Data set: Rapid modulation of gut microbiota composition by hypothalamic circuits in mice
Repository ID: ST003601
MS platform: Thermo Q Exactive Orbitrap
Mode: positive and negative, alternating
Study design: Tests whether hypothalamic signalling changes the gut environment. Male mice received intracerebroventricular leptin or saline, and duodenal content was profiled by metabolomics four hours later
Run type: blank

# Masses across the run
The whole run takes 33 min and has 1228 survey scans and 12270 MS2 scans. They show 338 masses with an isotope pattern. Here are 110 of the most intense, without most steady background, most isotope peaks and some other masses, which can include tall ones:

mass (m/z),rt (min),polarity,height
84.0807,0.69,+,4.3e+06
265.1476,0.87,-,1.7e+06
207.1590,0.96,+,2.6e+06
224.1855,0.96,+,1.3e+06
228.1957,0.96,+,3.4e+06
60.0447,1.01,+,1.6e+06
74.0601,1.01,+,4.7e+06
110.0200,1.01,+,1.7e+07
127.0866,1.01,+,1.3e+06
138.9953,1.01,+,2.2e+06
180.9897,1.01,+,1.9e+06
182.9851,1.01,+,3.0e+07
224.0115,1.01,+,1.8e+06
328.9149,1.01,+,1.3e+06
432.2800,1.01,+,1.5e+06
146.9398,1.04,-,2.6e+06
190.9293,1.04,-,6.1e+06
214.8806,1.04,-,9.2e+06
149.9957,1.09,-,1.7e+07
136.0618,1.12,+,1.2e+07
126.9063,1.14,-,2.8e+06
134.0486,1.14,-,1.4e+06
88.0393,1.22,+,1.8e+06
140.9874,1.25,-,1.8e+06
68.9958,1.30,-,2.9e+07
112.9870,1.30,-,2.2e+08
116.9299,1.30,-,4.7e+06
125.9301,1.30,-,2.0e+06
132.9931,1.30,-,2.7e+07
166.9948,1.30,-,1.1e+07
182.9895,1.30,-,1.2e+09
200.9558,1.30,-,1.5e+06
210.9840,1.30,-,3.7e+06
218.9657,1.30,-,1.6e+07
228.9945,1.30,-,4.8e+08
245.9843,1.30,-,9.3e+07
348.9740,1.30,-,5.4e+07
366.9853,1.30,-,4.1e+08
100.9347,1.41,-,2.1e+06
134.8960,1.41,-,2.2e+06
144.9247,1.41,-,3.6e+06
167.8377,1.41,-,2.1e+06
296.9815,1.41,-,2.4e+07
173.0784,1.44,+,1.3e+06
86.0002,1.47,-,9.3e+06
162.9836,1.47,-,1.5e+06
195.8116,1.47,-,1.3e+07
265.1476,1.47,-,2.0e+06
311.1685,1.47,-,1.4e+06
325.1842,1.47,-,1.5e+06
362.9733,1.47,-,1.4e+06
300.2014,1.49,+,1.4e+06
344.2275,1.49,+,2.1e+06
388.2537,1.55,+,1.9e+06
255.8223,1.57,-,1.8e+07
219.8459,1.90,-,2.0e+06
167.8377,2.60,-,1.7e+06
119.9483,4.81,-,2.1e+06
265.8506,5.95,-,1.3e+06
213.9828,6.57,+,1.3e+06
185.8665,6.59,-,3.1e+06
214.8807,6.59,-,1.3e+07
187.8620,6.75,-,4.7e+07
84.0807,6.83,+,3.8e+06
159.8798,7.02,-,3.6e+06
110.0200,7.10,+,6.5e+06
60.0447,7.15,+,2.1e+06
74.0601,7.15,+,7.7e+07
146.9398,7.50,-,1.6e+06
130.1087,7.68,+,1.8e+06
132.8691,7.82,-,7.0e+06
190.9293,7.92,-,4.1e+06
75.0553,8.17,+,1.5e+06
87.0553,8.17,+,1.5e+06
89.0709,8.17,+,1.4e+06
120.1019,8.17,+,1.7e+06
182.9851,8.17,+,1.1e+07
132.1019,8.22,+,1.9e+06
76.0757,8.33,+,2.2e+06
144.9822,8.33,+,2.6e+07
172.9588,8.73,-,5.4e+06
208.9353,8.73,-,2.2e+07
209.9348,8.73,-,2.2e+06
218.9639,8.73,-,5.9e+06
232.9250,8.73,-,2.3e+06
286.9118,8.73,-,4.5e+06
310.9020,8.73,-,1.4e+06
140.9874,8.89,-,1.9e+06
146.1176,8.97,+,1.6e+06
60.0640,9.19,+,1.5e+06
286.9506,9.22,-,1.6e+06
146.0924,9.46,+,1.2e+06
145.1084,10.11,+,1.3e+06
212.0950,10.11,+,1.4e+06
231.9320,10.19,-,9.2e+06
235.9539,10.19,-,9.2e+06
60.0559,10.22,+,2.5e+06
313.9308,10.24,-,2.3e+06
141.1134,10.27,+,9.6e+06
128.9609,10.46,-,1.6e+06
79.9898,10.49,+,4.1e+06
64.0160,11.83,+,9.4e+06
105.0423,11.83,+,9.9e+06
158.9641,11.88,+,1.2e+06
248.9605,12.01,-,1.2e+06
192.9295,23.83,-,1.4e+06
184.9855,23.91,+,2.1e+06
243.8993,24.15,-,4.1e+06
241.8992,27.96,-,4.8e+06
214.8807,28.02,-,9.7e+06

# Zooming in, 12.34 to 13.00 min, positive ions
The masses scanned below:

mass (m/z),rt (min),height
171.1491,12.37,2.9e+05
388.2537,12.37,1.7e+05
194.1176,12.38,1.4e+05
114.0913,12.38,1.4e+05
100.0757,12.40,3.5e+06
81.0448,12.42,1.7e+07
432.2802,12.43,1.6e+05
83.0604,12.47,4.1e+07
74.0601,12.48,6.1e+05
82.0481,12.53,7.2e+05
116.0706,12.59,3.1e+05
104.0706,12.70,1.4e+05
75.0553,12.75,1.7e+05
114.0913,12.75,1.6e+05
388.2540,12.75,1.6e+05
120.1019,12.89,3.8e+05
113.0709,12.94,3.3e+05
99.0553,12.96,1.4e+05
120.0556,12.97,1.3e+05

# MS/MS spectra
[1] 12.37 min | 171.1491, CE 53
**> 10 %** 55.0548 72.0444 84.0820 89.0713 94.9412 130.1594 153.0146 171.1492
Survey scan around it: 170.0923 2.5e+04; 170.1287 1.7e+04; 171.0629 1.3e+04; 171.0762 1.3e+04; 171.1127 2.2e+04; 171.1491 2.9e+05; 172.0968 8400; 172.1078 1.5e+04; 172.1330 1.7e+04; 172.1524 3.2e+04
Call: C9H19N2O+; most likely C9H18N2O as [M+H]+. No structure assigned.
Peak formulas, by exact mass:
  55.0548 C4H7+
  72.0444 C3H6NO+ (C6H13N lost)
  89.0713 C3H9N2O+ (C6H10 lost)
  171.1492 precursor
Candidates for C9H18N2O [M+H]+, with the chance of each:
  3-Cyclohexyl-1,1-dimethylurea, CN(C)C(=O)NC1CCCCC1: 0.25
  none of these: 0.75

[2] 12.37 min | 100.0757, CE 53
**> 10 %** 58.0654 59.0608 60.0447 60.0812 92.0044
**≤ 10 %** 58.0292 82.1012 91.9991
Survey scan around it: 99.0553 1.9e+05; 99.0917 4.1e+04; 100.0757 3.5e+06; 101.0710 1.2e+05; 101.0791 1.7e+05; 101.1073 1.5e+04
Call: Ion formula C5H10NO+; adduct and structure open.
Peak formulas, by exact mass:
  58.0292 C2H4NO+ (C3H6 lost)
  58.0654 C3H8N+ (C2H2O lost)
  60.0447 C2H6NO+ (C3H4 lost)

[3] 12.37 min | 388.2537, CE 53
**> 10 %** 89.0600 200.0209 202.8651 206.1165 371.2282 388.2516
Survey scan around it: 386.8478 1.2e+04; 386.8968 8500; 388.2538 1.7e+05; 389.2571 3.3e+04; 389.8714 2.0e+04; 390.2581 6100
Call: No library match. No confident formula. Precursor loses NH3 to 371.2282.

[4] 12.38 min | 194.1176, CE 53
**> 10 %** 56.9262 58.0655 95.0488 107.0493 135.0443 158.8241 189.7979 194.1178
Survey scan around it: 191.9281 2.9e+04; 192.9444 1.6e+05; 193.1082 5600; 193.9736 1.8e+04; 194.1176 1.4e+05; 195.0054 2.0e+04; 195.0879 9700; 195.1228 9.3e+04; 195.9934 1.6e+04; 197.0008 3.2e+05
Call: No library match. No confident formula. Precursor loses C3H9N to 135.0443.

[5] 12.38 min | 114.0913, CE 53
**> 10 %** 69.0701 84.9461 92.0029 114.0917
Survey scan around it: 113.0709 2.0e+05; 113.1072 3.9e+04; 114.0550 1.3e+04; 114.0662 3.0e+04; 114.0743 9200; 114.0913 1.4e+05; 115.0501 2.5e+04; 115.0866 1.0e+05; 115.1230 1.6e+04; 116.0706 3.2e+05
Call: Ion formula C6H12NO+; adduct and structure open.

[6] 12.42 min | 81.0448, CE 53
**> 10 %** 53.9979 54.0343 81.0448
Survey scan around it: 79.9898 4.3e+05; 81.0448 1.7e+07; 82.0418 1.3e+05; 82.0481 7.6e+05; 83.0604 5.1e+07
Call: Ion formula probably C4H5N2+.
Peak formulas, by exact mass:
  54.0343 C3H4N+ (HCN lost)
  81.0448 precursor
Candidates for C4H4N2 [M+H]+, with the chance of each:
  Pyrimidine, c1cncnc1: 0.26
  Pyrazine, c1cnccn1: 0.13
  Pyridazine, c1ccnnc1: 0.06
  none of these: 0.55

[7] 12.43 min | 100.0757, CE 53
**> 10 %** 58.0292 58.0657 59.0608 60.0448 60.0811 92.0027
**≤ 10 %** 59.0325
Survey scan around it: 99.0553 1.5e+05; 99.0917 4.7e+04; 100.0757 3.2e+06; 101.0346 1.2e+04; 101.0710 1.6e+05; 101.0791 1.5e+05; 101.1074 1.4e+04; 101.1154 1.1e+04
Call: Ion formula C5H10NO+; adduct and structure open.
Peak formulas, by exact mass:
  58.0292 C2H4NO+ (C3H6 lost)
  58.0657 C3H8N+ (C2H2O lost)
  60.0448 C2H6NO+ (C3H4 lost)

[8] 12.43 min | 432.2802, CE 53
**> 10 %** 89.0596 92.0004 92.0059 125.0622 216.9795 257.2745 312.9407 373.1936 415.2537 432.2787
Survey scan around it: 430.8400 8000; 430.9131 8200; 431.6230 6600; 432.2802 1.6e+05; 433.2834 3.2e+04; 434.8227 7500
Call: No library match. No confident formula. Precursor loses NH3 to 415.2537.

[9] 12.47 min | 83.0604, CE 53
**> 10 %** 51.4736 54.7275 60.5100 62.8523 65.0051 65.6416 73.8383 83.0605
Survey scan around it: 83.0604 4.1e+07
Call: Ion formula C4H7N2+; adduct and structure open. This scan alone may not settle the call. Much of the strong signal is not assigned to this ion.

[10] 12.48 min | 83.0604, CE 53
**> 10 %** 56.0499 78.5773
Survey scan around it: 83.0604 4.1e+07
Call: Ion formula C4H7N2+; adduct and structure open. This scan alone may not settle the call.
Peak formulas, by exact mass:
  56.0499 C3H6N+ (HCN lost)
Candidates for C4H6N2 [M+H]+, with the chance of each:
  Fomepizole, Cc1cn[nH]c1: 0.13
  none of these: 0.87

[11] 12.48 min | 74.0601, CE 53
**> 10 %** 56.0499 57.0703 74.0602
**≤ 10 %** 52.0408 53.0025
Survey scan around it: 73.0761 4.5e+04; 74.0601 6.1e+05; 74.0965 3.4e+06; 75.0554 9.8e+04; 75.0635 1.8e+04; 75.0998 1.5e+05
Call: C3H8NO+; most likely C3H7NO as [M+H]+. No structure assigned. The spectrum may be mixed.

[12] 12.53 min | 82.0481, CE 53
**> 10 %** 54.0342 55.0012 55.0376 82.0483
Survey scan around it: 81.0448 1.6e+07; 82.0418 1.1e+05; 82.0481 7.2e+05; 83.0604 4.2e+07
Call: Ion formula C4H5N2+; adduct and structure open. What was isolated is the M+1 isotope of that ion.

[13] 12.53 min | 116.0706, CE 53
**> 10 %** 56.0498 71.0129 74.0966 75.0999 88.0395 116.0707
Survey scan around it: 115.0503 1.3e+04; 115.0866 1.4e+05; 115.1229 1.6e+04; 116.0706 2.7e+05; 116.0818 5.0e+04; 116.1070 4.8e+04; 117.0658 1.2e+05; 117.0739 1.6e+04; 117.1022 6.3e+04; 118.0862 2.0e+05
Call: Ion formula C5H10NO2+; adduct and structure open.
Peak formulas, by exact mass:
  56.0498 C3H6N+ (C2H4O2 lost)
  71.0129 C3H3O2+ (C2H7N lost)
  88.0395 C3H6NO2+ (C2H4 lost)
  116.0707 precursor
Candidates for C5H6O2 [M+NH4]+, with the chance of each:
  Ethyl propiolate, C#CC(=O)OCC: 0.25
  none of these: 0.75

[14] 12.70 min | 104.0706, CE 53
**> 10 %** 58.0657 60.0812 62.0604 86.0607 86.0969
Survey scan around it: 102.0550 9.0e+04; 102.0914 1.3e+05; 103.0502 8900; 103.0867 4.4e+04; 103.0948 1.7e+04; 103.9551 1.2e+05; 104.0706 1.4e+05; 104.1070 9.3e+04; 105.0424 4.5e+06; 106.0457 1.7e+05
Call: Tentatively gamma-Aminobutyric acid, NCCCC(=O)O (C4H9NO2, [M+H]+). This scan alone may not settle the call. The spectrum may be mixed.
Peak formulas, by exact mass:
  58.0657 C3H8N+ (CH2O2 lost)
  60.0812 C3H10N+ (CO2 lost)
  62.0604 C2H8NO+ (C2H2O lost)
  86.0607 C4H8NO+ (H2O lost)
Candidates for C4H9NO2 [M+H]+, with the chance of each:
  gamma-Aminobutyric acid, NCCCC(=O)O: 0.56
  none of these: 0.44

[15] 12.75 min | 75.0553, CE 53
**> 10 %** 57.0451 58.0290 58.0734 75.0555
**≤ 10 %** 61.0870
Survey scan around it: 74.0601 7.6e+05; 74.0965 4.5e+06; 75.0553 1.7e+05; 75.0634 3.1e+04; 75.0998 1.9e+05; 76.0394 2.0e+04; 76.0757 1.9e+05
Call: C2H7N2O+; most likely C2H6N2O as [M+H]+. No structure assigned. The spectrum may be mixed.
Peak formulas, by exact mass:
  57.0451 C2H5N2+ (H2O lost)
  58.0290 C2H4NO+ (NH3 lost)
  75.0555 precursor
Candidates for C2H6N2O [M+H]+, with the chance of each:
  Acethydrazide, CC(=O)NN: 0.24
  Glycinamide, NCC(N)=O: 0.07
  none of these: 0.69

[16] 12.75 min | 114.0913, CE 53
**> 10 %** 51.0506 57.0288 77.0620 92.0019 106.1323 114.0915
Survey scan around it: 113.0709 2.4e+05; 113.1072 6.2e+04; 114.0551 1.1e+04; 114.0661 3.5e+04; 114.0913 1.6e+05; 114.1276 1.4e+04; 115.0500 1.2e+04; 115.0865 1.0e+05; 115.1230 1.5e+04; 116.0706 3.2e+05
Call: Ion formula probably C6H12NO+. Much of the strong signal is not assigned to this ion.

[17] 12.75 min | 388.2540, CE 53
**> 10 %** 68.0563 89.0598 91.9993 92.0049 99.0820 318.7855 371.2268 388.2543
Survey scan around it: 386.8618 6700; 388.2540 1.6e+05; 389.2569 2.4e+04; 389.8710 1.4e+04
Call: Ion formula probably C16H38NO9+. The call may need more than this one scan.

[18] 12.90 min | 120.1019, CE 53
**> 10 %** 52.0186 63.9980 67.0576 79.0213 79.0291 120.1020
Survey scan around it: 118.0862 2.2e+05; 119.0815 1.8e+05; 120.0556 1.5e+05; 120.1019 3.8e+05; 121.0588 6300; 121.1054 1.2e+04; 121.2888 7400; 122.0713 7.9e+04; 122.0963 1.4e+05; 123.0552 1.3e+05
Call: Ion formula probably C5H14NO2+. Another ion of the same compound would help confirm this.

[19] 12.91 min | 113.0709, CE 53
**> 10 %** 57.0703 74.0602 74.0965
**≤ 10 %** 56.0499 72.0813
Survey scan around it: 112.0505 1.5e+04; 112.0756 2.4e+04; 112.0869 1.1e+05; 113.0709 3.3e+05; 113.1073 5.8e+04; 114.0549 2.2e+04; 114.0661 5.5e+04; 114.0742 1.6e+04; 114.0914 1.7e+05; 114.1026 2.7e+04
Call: Ion formula C5H9N2O+; adduct and structure open. This scan alone may not settle the call. Much of the strong signal is not assigned to this ion.

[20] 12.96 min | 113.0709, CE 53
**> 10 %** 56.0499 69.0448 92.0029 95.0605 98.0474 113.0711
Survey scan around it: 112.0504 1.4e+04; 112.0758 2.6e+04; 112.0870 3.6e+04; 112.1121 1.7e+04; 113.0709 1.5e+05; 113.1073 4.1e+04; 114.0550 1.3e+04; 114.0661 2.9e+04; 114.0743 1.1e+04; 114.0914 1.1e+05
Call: Ion formula C5H9N2O+; adduct and structure open.
Peak formulas, by exact mass:
  56.0499 C3H6N+ (C2H3NO lost)
  69.0448 C3H5N2+ (C2H4O lost)
  95.0605 C5H7N2+ (H2O lost)
  113.0711 precursor

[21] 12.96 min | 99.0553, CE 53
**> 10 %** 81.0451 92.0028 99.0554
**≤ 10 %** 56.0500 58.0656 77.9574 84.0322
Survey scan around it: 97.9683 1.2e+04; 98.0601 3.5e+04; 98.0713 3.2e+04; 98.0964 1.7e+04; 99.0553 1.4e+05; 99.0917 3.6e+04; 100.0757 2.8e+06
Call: C4H7N2O+; most likely C4H6N2O as [M+H]+. No structure assigned.
Peak formulas, by exact mass:
  56.0500 C3H6N+ (HNCO lost)
  81.0451 C4H5N2+ (H2O lost)
  99.0554 precursor

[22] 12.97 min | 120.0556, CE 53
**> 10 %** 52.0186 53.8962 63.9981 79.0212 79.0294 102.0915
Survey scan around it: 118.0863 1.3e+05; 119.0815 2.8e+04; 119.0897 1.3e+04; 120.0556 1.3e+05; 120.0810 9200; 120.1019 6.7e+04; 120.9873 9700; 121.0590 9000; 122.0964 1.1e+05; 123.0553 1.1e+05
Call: Ion formula C6H6N3+; adduct and structure open.
Peak formulas, by exact mass:
  52.0186 C3H2N+ (C3H4N2 lost)
  79.0294 C4H3N2+ (C2H3N lost)

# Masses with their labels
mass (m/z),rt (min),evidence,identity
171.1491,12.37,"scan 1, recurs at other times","probably C9H18N2O [M+H]+ (perhaps background, or a peak's tail)"
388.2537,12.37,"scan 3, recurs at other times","unlabelled (perhaps background, or a peak's tail)"
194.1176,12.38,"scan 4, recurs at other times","unlabelled (perhaps background, or a peak's tail)"
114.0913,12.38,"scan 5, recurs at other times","probably C6H12NO+ (perhaps background, or a peak's tail)"
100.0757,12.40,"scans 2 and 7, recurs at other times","C5H10NO+ (perhaps background, or a peak's tail)"
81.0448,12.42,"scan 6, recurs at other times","tentatively C4H5N2+ (perhaps background, or a peak's tail)"
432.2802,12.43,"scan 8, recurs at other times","unlabelled (perhaps background, or a peak's tail)"
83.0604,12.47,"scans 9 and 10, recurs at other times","probably C4H7N2+ (the spectrum may be mixed) (perhaps background, or a peak's tail)"
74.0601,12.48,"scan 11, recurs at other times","probably C3H7NO [M+H]+ (the spectrum may be mixed) (perhaps background, or a peak's tail)"
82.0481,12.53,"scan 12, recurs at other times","perhaps an isotope peak of C4H5N2+ (perhaps background, or a peak's tail)"
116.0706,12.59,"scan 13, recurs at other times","C5H10NO2+ (perhaps background, or a peak's tail)"
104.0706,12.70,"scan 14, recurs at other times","tentatively gamma-Aminobutyric acid, C4H9NO2 [M+H]+ (the spectrum may be mixed) (perhaps background, or a peak's tail)"
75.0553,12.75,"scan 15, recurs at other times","probably C2H6N2O [M+H]+ (the spectrum may be mixed) (perhaps background, or a peak's tail)"
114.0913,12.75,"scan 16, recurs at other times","tentatively C6H12NO+ (the spectrum may be mixed) (perhaps background, or a peak's tail)"
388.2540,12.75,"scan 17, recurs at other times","tentatively C16H38NO9+ (perhaps background, or a peak's tail)"
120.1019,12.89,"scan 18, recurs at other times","tentatively C5H14NO2+ (perhaps background, or a peak's tail)"
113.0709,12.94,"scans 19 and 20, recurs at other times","probably C5H9N2O+ (the spectrum may be mixed) (perhaps background, or a peak's tail)"
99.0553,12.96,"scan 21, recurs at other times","probably C4H6N2O [M+H]+ (perhaps background, or a peak's tail)"
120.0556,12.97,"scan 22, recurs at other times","C6H6N3+ (perhaps background, or a peak's tail)"